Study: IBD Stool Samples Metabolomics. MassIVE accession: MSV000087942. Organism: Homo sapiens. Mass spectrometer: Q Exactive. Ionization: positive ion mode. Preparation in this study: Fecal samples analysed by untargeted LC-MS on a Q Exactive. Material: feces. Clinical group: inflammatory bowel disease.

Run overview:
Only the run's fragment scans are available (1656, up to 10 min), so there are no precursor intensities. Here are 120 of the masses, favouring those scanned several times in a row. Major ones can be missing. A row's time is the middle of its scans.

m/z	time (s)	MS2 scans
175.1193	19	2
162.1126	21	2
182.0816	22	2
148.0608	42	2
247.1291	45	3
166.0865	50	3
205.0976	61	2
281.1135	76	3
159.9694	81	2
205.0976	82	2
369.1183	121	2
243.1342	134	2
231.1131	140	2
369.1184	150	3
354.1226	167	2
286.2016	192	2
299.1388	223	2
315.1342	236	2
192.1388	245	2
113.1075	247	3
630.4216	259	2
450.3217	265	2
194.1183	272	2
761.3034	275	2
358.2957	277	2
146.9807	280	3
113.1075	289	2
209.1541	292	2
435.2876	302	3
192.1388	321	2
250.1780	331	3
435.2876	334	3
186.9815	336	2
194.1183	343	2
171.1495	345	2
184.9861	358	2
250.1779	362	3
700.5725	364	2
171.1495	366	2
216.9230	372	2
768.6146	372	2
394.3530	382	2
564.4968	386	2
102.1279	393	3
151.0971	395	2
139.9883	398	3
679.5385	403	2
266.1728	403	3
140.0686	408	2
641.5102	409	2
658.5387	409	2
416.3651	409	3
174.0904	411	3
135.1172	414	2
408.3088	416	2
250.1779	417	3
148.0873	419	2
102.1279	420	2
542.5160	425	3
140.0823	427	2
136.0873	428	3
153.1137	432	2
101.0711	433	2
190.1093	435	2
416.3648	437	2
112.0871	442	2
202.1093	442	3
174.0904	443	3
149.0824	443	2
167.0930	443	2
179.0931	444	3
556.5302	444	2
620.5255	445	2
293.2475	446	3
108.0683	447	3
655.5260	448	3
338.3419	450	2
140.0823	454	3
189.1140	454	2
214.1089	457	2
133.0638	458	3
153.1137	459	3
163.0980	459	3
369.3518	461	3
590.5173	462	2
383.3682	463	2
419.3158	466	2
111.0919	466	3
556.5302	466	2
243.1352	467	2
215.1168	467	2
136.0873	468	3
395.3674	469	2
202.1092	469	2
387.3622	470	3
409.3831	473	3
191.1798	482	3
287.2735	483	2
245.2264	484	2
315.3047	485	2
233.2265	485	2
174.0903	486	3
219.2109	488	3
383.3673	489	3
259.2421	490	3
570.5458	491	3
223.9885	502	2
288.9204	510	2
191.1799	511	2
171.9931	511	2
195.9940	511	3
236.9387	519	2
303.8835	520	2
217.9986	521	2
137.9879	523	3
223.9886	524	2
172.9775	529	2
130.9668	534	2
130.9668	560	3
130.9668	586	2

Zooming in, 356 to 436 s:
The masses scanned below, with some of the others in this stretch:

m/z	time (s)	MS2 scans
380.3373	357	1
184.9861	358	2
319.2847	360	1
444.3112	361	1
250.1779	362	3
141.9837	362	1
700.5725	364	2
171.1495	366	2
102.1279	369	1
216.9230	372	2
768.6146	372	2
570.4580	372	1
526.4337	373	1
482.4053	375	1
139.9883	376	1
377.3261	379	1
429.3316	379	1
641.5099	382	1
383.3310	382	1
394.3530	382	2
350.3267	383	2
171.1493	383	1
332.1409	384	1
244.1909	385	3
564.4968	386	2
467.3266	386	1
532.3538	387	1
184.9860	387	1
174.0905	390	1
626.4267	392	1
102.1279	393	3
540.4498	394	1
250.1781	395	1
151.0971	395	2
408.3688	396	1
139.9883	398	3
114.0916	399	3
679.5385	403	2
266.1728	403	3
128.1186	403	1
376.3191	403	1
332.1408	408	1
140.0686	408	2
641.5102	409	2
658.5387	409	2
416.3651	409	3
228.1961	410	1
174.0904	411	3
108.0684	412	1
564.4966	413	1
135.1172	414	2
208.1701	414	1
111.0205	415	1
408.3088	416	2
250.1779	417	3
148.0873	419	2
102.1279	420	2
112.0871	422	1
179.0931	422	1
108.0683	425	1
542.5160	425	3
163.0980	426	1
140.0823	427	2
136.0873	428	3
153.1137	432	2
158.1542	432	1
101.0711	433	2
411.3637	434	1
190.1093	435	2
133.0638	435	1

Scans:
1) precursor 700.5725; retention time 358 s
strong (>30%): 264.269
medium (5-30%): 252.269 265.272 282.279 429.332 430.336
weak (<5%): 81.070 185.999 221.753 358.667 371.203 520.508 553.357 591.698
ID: Fragments are those of a hexosylceramide. Mass fits HexCer 18:1;O2/16:0, C40H77NO8, as [M+H]+.
Assigned peaks:
  282.279 C18H36NO+
  264.269 C18H34N+
  252.269 C17H34N+

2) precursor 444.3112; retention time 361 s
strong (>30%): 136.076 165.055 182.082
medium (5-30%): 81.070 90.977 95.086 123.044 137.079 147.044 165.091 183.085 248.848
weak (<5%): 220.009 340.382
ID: C27H41NO4, seen as [M+H]+: FA 18:2 amide of tyrosine. Compound class: N-acyl amide.
Assigned peaks:
  182.082 C9H12NO3+
  165.055 C9H9O3+
  147.044 C9H7O2+
  136.076 C8H10NO+
  123.044 C7H7O2+
  95.086 C7H11+
  81.070 C6H9+

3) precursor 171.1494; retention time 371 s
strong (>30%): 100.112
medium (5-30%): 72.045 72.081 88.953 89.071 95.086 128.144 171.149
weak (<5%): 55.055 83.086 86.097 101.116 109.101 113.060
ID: Ion C9H19N2O+, likely [M+H]+ of C9H18N2O; structure open. Estimated probability 0.94.
Ranked candidates for C9H18N2O [M+H]+:
  3-amino-N-cyclohexylpropanamide, NCCC(=O)NC1CCCCC1 (0.04)
  1-Cyclohexyl-3-ethylurea, CCNC(=O)NC1CCCCC1 (0.04)
  2-amino-N-cyclohexylpropanamide, CC(N)C(=O)NC1CCCCC1 (0.03)
  something else (0.89)
Assigned peaks:
  171.149 C9H19N2O+ (precursor)
  128.144 C8H18N+ (loss of HNCO)
  100.112 C6H14N+ (loss of C3H5NO)
  95.086 C7H11+ (loss of C2H8N2O)
  89.071 C3H9N2O+ (loss of C6H10)
  83.086 C6H11+ (loss of C3H8N2O)
  72.081 C4H10N+ (loss of C5H9NO)
  72.045 C3H6NO+ (loss of C6H13N)

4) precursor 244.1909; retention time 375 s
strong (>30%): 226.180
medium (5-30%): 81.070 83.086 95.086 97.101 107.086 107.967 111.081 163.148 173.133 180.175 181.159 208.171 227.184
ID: Ion C13H26NO3+, likely [M+H]+ of C13H25NO3; structure open. Estimated probability 0.95.
Ranked candidates for C13H25NO3 [M+H]+:
  13-amino-13-oxotridecanoic acid, NC(=O)CCCCCCCCCCCC(=O)O (in silico) (0.21)
  something else (0.79)
Assigned peaks:
  226.180 C13H24NO2+ (loss of H2O)
  208.171 C13H22NO+ (loss of 2 H2O)
  181.159 C12H21O+ (loss of CH5NO2)
  180.175 C12H22N+ (loss of CH2O2 + H2O)
  173.133 C13H17+
  163.148 C12H19+
  111.081 C7H11O+
  107.086 C8H11+
  97.101 C7H13+
  95.086 C7H11+
  83.086 C6H11+
  81.070 C6H9+

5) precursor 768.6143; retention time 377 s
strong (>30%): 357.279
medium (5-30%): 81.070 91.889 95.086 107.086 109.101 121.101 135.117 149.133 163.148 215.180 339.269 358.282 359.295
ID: Tentatively CC(CCC(=O)O)C1CCC2C3CCC4CC(OC(=O)CCC(C)C5CCC6C7C(O)CC8CC(O)CCC8(C)C7CCC56C)CCC4(C)C3CCC12C or a related isomer (C48H78O6, [M+NH4]+). Estimated probability 0.51. Likely class: Steroids and steroid derivatives.
Ranked candidates for C48H78O6 [M+NH4]+:
  CC(CCC(=O)O)C1CCC2C3CCC4CC(OC(=O)CCC(C)C5CCC6C7C(O)CC8CC(O)CCC8(C)C7CCC56C)CCC4(C)C3CCC12C (0.06)
  CC(CCC(=O)O)C1CCC2C3CCC4CC(OC(=O)CCC(C)C5CCC6C7CC(O)C8CC(O)CCC8(C)C7CCC56C)CCC4(C)C3CCC12C (0.05)
  CC(CCC(=O)OC1CCC2(C)C(C1)CC(O)C1C2CCC2(C)C(C(C)CCC(=O)O)CCC12)C1CCC2C3C(O)CC4CCCCC4(C)C3CCC12C (0.04)
  something else (0.85)
Assigned peaks:
  359.295 C24H39O2+
  357.279 C24H37O2+
  339.269 C24H35O+
  215.180 C16H23+
  163.148 C12H19+
  149.133 C11H17+
  135.117 C10H15+
  121.101 C9H13+
  109.101 C8H13+
  107.086 C8H11+
  95.086 C7H11+
  81.070 C6H9+

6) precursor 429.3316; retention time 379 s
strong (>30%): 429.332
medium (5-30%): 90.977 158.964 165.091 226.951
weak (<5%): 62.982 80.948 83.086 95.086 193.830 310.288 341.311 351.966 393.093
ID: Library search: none. No formula scored well. By mass alone: 95.086 C7H11+, 83.086 C6H11+.

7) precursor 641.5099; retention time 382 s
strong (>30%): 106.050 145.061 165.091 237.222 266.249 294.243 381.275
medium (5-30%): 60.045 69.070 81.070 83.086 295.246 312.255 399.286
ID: Ion C36H69N2O7+, likely [M+H]+ of C36H68N2O7; structure open. Estimated probability 0.96. Likely class: Carboxylic acids and derivatives.
Ranked candidates for C36H68N2O7 [M+H]+:
  CC(C)CCCCCCCCCCCC(=O)OC(CCCCCCCCCCC(C)C)CC(=O)NCC(=O)NC(CO)C(=O)O (0.10)
  Topostin D (D640), CCCCCCCCCCCCCC(CC(=O)NCC(=O)NC(CO)C(=O)O)OC(=O)CCCCCCCCCCCC(C)C (0.08)
  something else (0.82)
Assigned peaks:
  399.286 C21H39N2O5+
  381.275 C21H37N2O4+
  312.255 C18H34NO3+
  294.243 C18H32NO2+
  266.249 C17H32NO+
  237.222 C16H29O+
  165.091 C10H13O2+
  145.061 C5H9N2O3+
  106.050 C3H8NO3+
  83.086 C6H11+
  81.070 C6H9+
  69.070 C5H9+
  60.045 C2H6NO+

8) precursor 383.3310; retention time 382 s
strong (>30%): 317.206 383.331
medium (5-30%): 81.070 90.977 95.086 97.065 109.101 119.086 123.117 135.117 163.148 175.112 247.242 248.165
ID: Ion formula probably C27H43O+. Estimated probability 0.88.
Ranked candidates for C27H42O [M+H]+:
  Cholest-4,6-Dien-3-One, CC(C)CCCC(C)C1CCC2C3C=CC4=CC(=O)CCC4(C)C3CCC12C (0.15)
  something else (0.85)
Assigned peaks:
  383.331 C27H43O+ (precursor)
  247.242 C18H31+
  175.112 C12H15O+
  163.148 C12H19+
  135.117 C10H15+
  123.117 C9H15+
  119.086 C9H11+
  109.101 C8H13+
  97.065 C6H9O+
  95.086 C7H11+
  81.070 C6H9+

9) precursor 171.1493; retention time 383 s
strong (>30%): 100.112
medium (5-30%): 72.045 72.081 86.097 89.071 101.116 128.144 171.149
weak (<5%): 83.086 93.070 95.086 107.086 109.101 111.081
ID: Ion C9H19N2O+, likely [M+H]+ of C9H18N2O; structure open. Estimated probability 0.93.
Ranked candidates for C9H18N2O [M+H]+:
  3-amino-N-cyclohexylpropanamide, NCCC(=O)NC1CCCCC1 (0.04)
  1-Cyclohexyl-3-ethylurea, CCNC(=O)NC1CCCCC1 (0.04)
  2-amino-N-cyclohexylpropanamide, CC(N)C(=O)NC1CCCCC1 (0.03)
  something else (0.89)
Assigned peaks:
  171.149 C9H19N2O+ (precursor)
  128.144 C8H18N+ (loss of HNCO)
  100.112 C6H14N+ (loss of C3H5NO)
  95.086 C7H11+ (loss of C2H8N2O)
  89.071 C3H9N2O+ (loss of C6H10)
  86.097 C5H12N+ (loss of C4H7NO)
  72.081 C4H10N+ (loss of C5H9NO)
  72.045 C3H6NO+ (loss of C6H13N)

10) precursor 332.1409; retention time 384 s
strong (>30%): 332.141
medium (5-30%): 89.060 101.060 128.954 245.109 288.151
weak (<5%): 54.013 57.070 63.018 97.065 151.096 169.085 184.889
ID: Ion C17H19FN3O3+, likely [M+H]+ of C17H18FN3O3; structure open. Estimated probability 0.95. Likely class: Quinolines and derivatives.
Assigned peaks:
  332.141 C17H19FN3O3+ (precursor)
  288.151 C16H19FN3O+ (loss of CO2)
  245.109 C14H14FN2O+ (loss of C3H5NO2)
  169.085 C9H13O3+
  101.060 C5H9O2+
  97.065 C6H9O+
  57.070 C4H9+

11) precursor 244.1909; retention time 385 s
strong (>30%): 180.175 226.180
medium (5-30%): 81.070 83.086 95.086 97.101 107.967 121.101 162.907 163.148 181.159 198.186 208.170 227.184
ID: Ion C13H26NO3+, likely [M+H]+ of C13H25NO3; structure open. Estimated probability 0.95. Likely class: Fatty Acyls.
Ranked candidates for C13H25NO3 [M+H]+:
  13-amino-13-oxotridecanoic acid, NC(=O)CCCCCCCCCCCC(=O)O (in silico) (0.13)
  N-Undecanoylglycine, CCCCCCCCCCC(=O)NCC(=O)O (0.05)
  something else (0.82)
Assigned peaks:
  226.180 C13H24NO2+ (loss of H2O)
  208.170 C13H22NO+ (loss of 2 H2O)
  198.186 C12H24NO+ (loss of CH2O2)
  181.159 C12H21O+ (loss of CH5NO2)
  180.175 C12H22N+ (loss of CH2O2 + H2O)
  163.148 C12H19+
  121.101 C9H13+
  97.101 C7H13+
  95.086 C7H11+
  83.086 C6H11+
  81.070 C6H9+

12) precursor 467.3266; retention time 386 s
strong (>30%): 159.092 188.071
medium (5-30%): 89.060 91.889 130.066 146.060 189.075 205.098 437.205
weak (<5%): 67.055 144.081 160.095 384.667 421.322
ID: Lipid FA 18:2 amide of tryptophan (C29H42N2O3, [M+H]+), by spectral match.
Assigned peaks:
  421.322 C28H41N2O+ (loss of CH2O2)
  205.098 C11H13N2O2+
  188.071 C11H10NO2+
  159.092 C10H11N2+
  146.060 C9H8NO+
  144.081 C10H10N+
  130.066 C9H8N+

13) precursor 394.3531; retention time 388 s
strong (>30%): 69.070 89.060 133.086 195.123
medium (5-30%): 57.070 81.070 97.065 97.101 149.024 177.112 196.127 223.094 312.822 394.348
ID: Ion C21H48NO5+, likely [M+NH4]+ of C21H44O5; structure open. Estimated probability 0.94. Likely class: Organooxygen compounds.
Ranked candidates for C21H44O5 [M+NH4]+:
  2-[2-[2-(2-tridecoxyethoxy)ethoxy]ethoxy]ethanol, CCCCCCCCCCCCCOCCOCCOCCOCCO (0.13)
  2-[2-[2-(2-tridecan-7-yloxyethoxy)ethoxy]ethoxy]ethanol, CCCCCCC(CCCCCC)OCCOCCOCCOCCO (0.06)
  CCCCCCCCCCCC(C)OCCOCCOCCOCCO (in silico) (0.04)
  something else (0.77)
Assigned peaks:
  195.123 C8H19O5+
  97.101 C7H13+
  97.065 C6H9O+
  81.070 C6H9+
  69.070 C5H9+
  57.070 C4H9+

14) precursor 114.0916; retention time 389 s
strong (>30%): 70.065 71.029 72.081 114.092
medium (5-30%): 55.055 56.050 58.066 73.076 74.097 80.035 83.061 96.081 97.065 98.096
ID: Ion formula C6H12NO+; adduct and structure open. Estimated probability 1.00.
Assigned peaks:
  114.092 C6H12NO+ (precursor)
  97.065 C6H9O+ (loss of NH3)
  96.081 C6H10N+ (loss of H2O)
  72.081 C4H10N+ (loss of C2H2O)
  70.065 C4H8N+ (loss of C2H4O)
  58.066 C3H8N+ (loss of C3H4O)
  56.050 C3H6N+ (loss of C3H6O)
  55.055 C4H7+ (loss of C2H5NO)

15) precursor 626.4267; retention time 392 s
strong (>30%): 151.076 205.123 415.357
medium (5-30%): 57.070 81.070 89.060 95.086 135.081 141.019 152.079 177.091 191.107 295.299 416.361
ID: Ion C34H60NO9+, likely [M+NH4]+ of C34H56O9; structure open. Estimated probability 0.98. Likely class: Prenol lipids.
Assigned peaks:
  415.357 C28H47O2+
  295.299 C20H39O+
  205.123 C13H17O2+
  191.107 C12H15O2+
  177.091 C11H13O2+
  151.076 C9H11O2+
  141.019 C6H5O4+
  135.081 C9H11O+
  95.086 C7H11+
  81.070 C6H9+
  57.070 C4H9+

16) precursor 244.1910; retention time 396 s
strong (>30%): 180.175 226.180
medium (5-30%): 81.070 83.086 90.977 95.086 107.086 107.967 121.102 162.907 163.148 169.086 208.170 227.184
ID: Ion C13H26NO3+, likely [M+H]+ of C13H25NO3; structure open. Estimated probability 0.95.
Ranked candidates for C13H25NO3 [M+H]+:
  13-amino-13-oxotridecanoic acid, NC(=O)CCCCCCCCCCCC(=O)O (in silico) (0.21)
  something else (0.79)
Assigned peaks:
  226.180 C13H24NO2+ (loss of H2O)
  208.170 C13H22NO+ (loss of 2 H2O)
  180.175 C12H22N+ (loss of CH2O2 + H2O)
  163.148 C12H19+
  121.102 C9H13+
  107.086 C8H11+
  95.086 C7H11+
  83.086 C6H11+
  81.070 C6H9+

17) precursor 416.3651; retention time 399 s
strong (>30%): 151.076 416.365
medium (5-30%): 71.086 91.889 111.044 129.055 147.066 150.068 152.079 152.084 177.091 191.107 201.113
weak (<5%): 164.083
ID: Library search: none. No formula scored well. By mass alone: 151.076 C9H11O2+, 147.066 C6H11O4+, 129.055 C6H9O3+, 111.044 C6H7O2+, 71.086 C5H11+.

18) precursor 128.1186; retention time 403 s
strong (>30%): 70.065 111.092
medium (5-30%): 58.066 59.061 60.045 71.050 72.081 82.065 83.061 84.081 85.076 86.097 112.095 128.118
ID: Ion formula C6H14N3+; adduct and structure open. Estimated probability 1.00.
Ranked candidates for C6H13N3 [M+H]+:
  2-(2-methyl-4,5-dihydroimidazol-1-yl)ethanamine, CC1=NCCN1CCN (0.10)
  something else (0.90)
Assigned peaks:
  128.118 C6H14N3+ (precursor)
  111.092 C6H11N2+ (loss of NH3)
  86.097 C5H12N+ (loss of CH2N2)
  85.076 C4H9N2+ (loss of C2H5N)
  84.081 C5H10N+ (loss of CH4N2)
  83.061 C4H7N2+ (loss of C2H7N)
  82.065 C5H8N+ (loss of CH6N2)
  72.081 C4H10N+ (loss of C2H4N2)
  70.065 C4H8N+ (loss of C2H6N2)
  59.061 C2H7N2+ (loss of C4H7N)
  58.066 C3H8N+ (loss of C3H6N2)

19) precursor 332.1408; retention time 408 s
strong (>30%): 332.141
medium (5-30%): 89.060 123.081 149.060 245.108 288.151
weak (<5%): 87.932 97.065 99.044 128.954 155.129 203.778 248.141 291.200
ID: Ion C17H19FN3O3+, likely [M+H]+ of C17H18FN3O3; structure open. Estimated probability 1.00. Likely class: Quinolines and derivatives.
Assigned peaks:
  332.141 C17H19FN3O3+ (precursor)
  288.151 C16H19FN3O+ (loss of CO2)
  149.060 C9H9O2+
  99.044 C5H7O2+
  97.065 C6H9O+

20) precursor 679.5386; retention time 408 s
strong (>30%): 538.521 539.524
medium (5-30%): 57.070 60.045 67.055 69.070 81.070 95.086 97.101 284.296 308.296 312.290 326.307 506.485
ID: A weak lead: PE-Cer 34:0;O3, C36H75N2O7P, [M+H]+. A better scan would help confirm this. Estimated probability 0.58.
Assigned peaks:
  538.521 C34H68NO3+
  326.307 C20H40NO2+
  312.290 C19H38NO2+
  308.296 C20H38NO+
  284.296 C18H38NO+
  97.101 C7H13+
  95.086 C7H11+
  81.070 C6H9+
  69.070 C5H9+
  67.055 C5H7+
  60.045 C2H6NO+
  57.070 C4H9+

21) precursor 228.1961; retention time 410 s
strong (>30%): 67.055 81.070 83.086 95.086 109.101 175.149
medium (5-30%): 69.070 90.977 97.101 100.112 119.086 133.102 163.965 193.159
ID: Ion formula C13H26NO2+; adduct and structure open. Estimated probability 1.00. Likely class: Fatty Acyls.
Assigned peaks:
  193.159 C13H21O+ (loss of H2O + NH3)
  175.149 C13H19+ (loss of 2 H2O + NH3)
  133.102 C10H13+
  119.086 C9H11+
  109.101 C8H13+
  100.112 C6H14N+
  97.101 C7H13+
  95.086 C7H11+
  83.086 C6H11+
  81.070 C6H9+
  69.070 C5H9+
  67.055 C5H7+

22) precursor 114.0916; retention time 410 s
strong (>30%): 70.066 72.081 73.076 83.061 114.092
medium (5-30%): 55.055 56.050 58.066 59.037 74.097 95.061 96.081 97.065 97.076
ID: Ion formula C6H12NO+; adduct and structure open. Possibly formed in the source. Estimated probability 0.96.
Assigned peaks:
  114.092 C6H12NO+ (precursor)
  97.065 C6H9O+ (loss of NH3)
  96.081 C6H10N+ (loss of H2O)
  72.081 C4H10N+ (loss of C2H2O)
  70.066 C4H8N+ (loss of C2H4O)
  58.066 C3H8N+ (loss of C3H4O)
  56.050 C3H6N+ (loss of C3H6O)
  55.055 C4H7+ (loss of C2H5NO)

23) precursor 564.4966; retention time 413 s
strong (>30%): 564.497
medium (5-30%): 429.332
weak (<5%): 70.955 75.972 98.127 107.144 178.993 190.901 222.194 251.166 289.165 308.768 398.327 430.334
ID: Ion formula C33H67NNaO4+; adduct and structure open. This ion alone may not settle the call.

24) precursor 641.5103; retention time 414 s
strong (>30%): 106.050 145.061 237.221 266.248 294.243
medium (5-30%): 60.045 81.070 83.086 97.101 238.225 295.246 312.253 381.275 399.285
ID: Ion C36H69N2O7+, likely [M+H]+ of C36H68N2O7; structure open. Estimated probability 0.99. Likely class: Carboxylic acids and derivatives.
Ranked candidates for C36H68N2O7 [M+H]+:
  CC(C)CCCCCCCCCCCC(=O)OC(CCCCCCCCCCC(C)C)CC(=O)NCC(=O)NC(CO)C(=O)O (0.10)
  Topostin D (D640), CCCCCCCCCCCCCC(CC(=O)NCC(=O)NC(CO)C(=O)O)OC(=O)CCCCCCCCCCCC(C)C (0.08)
  something else (0.82)
Assigned peaks:
  399.285 C21H39N2O5+
  381.275 C21H37N2O4+
  312.253 C18H34NO3+
  294.243 C18H32NO2+
  266.248 C17H32NO+
  237.221 C16H29O+
  145.061 C5H9N2O3+
  106.050 C3H8NO3+
  97.101 C7H13+
  83.086 C6H11+
  81.070 C6H9+
  60.045 C2H6NO+

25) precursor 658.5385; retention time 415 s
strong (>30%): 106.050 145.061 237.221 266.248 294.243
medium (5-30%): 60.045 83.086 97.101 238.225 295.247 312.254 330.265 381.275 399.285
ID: Elutes with scan 24, and the two masses fit one molecule, C36H68N2O7, as [M+H]+ there and [M+NH4]+ here. Tentatively CCCCCCCCCCCCCCCCCCC(=O)OC(CCCCC)CCCCCC(=O)NCC(=O)NC(CO)C(=O)O or a related isomer (C36H68N2O7, [M+NH4]+). Estimated probability 0.52. Likely class: Carboxylic acids and derivatives.
Assigned peaks:
  399.285 C21H39N2O5+
  330.265 C18H36NO4+
  312.254 C18H34NO3+
  294.243 C18H32NO2+
  266.248 C17H32NO+
  237.221 C16H29O+
  145.061 C5H9N2O3+
  106.050 C3H8NO3+
  97.101 C7H13+
  83.086 C6H11+
  60.045 C2H6NO+

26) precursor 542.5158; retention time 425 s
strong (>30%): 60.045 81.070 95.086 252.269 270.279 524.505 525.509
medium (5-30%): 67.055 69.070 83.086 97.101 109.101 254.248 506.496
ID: Ion C33H68NO4+, likely [M+H]+ of C33H67NO4; structure open. Estimated probability 0.96. Likely class: Sphingolipids.
Assigned peaks:
  524.505 C33H66NO3+ (loss of H2O)
  506.496 C33H64NO2+ (loss of 2 H2O)
  270.279 C17H36NO+
  254.248 C16H32NO+
  252.269 C17H34N+
  109.101 C8H13+
  97.101 C7H13+
  95.086 C7H11+
  83.086 C6H11+
  81.070 C6H9+
  69.070 C5H9+
  67.055 C5H7+
  60.045 C2H6NO+

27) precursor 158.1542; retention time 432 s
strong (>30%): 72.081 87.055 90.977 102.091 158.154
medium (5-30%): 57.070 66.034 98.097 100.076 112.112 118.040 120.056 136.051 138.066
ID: Ion C9H20NO+, likely [M+H]+ of C9H19NO; structure open.

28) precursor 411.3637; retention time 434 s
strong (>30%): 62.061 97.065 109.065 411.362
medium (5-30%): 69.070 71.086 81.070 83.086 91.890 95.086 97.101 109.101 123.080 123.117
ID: Ion formula probably C29H47O+. Estimated probability 0.59.
Ranked candidates for C29H46O [M+H]+:
  Stigmasta-4,22-dien-3-one, CCC(C=CC(C)C1CCC2C3CCC4=CC(=O)CCC4(C)C3CCC12C)C(C)C (0.20)
  C=C(CCC(C)C1CCC2C3CCC4=CC(=O)CCC4(C)C3CCC12C)C(C)(C)C (0.05)
  C=C(CCC(C)C1CCC2C3CCC4=CC(=O)CCC4(C)C3CCC12C)C(C)CC (0.04)
  something else (0.71)
Assigned peaks:
  411.362 C29H47O+ (precursor)
  123.117 C9H15+
  123.080 C8H11O+
  109.101 C8H13+
  109.065 C7H9O+
  97.101 C7H13+
  97.065 C6H9O+
  95.086 C7H11+
  83.086 C6H11+
  81.070 C6H9+
  71.086 C5H11+
  69.070 C5H9+

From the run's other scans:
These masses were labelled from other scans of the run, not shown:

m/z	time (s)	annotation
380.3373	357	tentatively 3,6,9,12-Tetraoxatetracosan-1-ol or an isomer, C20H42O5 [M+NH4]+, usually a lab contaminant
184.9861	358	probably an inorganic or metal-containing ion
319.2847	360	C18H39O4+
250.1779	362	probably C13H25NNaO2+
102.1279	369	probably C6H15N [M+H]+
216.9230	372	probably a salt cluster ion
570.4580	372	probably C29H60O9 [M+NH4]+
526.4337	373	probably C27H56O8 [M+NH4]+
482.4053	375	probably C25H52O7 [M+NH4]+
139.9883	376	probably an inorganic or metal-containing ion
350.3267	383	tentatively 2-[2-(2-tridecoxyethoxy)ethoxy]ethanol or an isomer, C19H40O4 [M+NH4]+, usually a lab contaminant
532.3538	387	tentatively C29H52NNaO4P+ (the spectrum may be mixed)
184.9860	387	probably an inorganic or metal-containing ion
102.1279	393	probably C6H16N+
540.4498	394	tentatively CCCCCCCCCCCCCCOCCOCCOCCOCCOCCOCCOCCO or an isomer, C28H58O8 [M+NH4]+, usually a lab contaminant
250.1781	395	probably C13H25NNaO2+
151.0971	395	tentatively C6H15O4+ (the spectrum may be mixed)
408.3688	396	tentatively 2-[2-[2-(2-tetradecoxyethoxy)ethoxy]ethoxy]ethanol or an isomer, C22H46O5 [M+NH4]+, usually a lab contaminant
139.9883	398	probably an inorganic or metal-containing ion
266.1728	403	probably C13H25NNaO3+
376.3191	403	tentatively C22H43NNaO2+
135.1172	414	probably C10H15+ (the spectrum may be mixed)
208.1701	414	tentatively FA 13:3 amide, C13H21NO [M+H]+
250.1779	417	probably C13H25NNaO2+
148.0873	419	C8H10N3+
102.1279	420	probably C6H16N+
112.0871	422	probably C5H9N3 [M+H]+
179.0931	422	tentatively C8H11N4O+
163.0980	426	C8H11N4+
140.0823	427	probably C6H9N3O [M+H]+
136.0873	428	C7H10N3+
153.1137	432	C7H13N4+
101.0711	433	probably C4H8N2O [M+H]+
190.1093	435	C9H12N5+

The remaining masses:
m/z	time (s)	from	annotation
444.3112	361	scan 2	putatively FA 18:2 amide of tyrosine, C27H41NO4 [M+H]+
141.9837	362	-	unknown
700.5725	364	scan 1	HexCer 18:1;O2/16:0, C40H77NO8 [M+H]+
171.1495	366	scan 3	probably C9H18N2O [M+H]+
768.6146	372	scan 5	tentatively CC(CCC(=O)O)C1CCC2C3CCC4CC(OC(=O)CCC(C)C5CCC6C7C(O)CC8CC(O)CCC8(C)C7CCC56C)CCC4(C)C3CCC12C or an isomer, C48H78O6 [M+NH4]+
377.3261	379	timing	probably [M+H]+ of the molecule that gives 394.3530 (C21H44O5)
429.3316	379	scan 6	unknown
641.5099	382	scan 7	probably C36H68N2O7 [M+H]+
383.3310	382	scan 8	tentatively C27H43O+
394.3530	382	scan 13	probably C21H44O5 [M+NH4]+
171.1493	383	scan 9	probably C9H18N2O [M+H]+
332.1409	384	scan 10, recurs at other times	probably C17H18FN3O3 [M+H]+ (perhaps background, or a peak's tail)
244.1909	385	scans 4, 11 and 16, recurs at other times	probably C13H25NO3 [M+H]+ (perhaps background, or a peak's tail)
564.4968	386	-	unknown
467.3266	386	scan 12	putatively FA 18:2 amide of tryptophan, C29H42N2O3 [M+H]+
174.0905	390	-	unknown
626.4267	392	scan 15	probably C34H56O9 [M+NH4]+
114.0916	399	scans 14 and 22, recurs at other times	C6H12NO+ (perhaps background, or a peak's tail)
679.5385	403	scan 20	tentatively PE-Cer 34:0;O3, C36H75N2O7P [M+H]+
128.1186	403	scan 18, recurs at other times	C6H14N3+ (perhaps background, or a peak's tail)
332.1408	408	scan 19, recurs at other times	probably C17H18FN3O3 [M+H]+ (perhaps background, or a peak's tail)
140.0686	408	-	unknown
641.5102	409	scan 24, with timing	probably [M+H]+ of the molecule that gives 658.5387 (C36H68N2O7)
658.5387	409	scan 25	tentatively CCCCCCCCCCCCCCCCCCC(=O)OC(CCCCC)CCCCCC(=O)NCC(=O)NC(CO)C(=O)O or an isomer, C36H68N2O7 [M+NH4]+
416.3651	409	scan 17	unknown
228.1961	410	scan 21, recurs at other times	C13H26NO2+ (perhaps background, or a peak's tail)
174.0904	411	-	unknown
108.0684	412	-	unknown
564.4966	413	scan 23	probably C33H67NNaO4+
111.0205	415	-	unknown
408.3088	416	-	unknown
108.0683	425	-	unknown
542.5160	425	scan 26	probably C33H67NO4 [M+H]+
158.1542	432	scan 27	probably C9H19NO [M+H]+
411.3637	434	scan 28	tentatively C29H47O+
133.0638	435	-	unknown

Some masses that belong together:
- At 382 s, 2 masses probably come from one molecule, C21H44O5: 394.3530 [M+NH4]+ and 377.3261 [M+H]+.
- At 409 s, 2 masses probably come from one molecule, tentatively CCCCCCCCCCCCCCCCCCC(=O)OC(CCCCC)CCCCCC(=O)NCC(=O)NC(CO)C(=O)O or an isomer (C36H68N2O7): 658.5387 [M+NH4]+ and 641.5102 [M+H]+.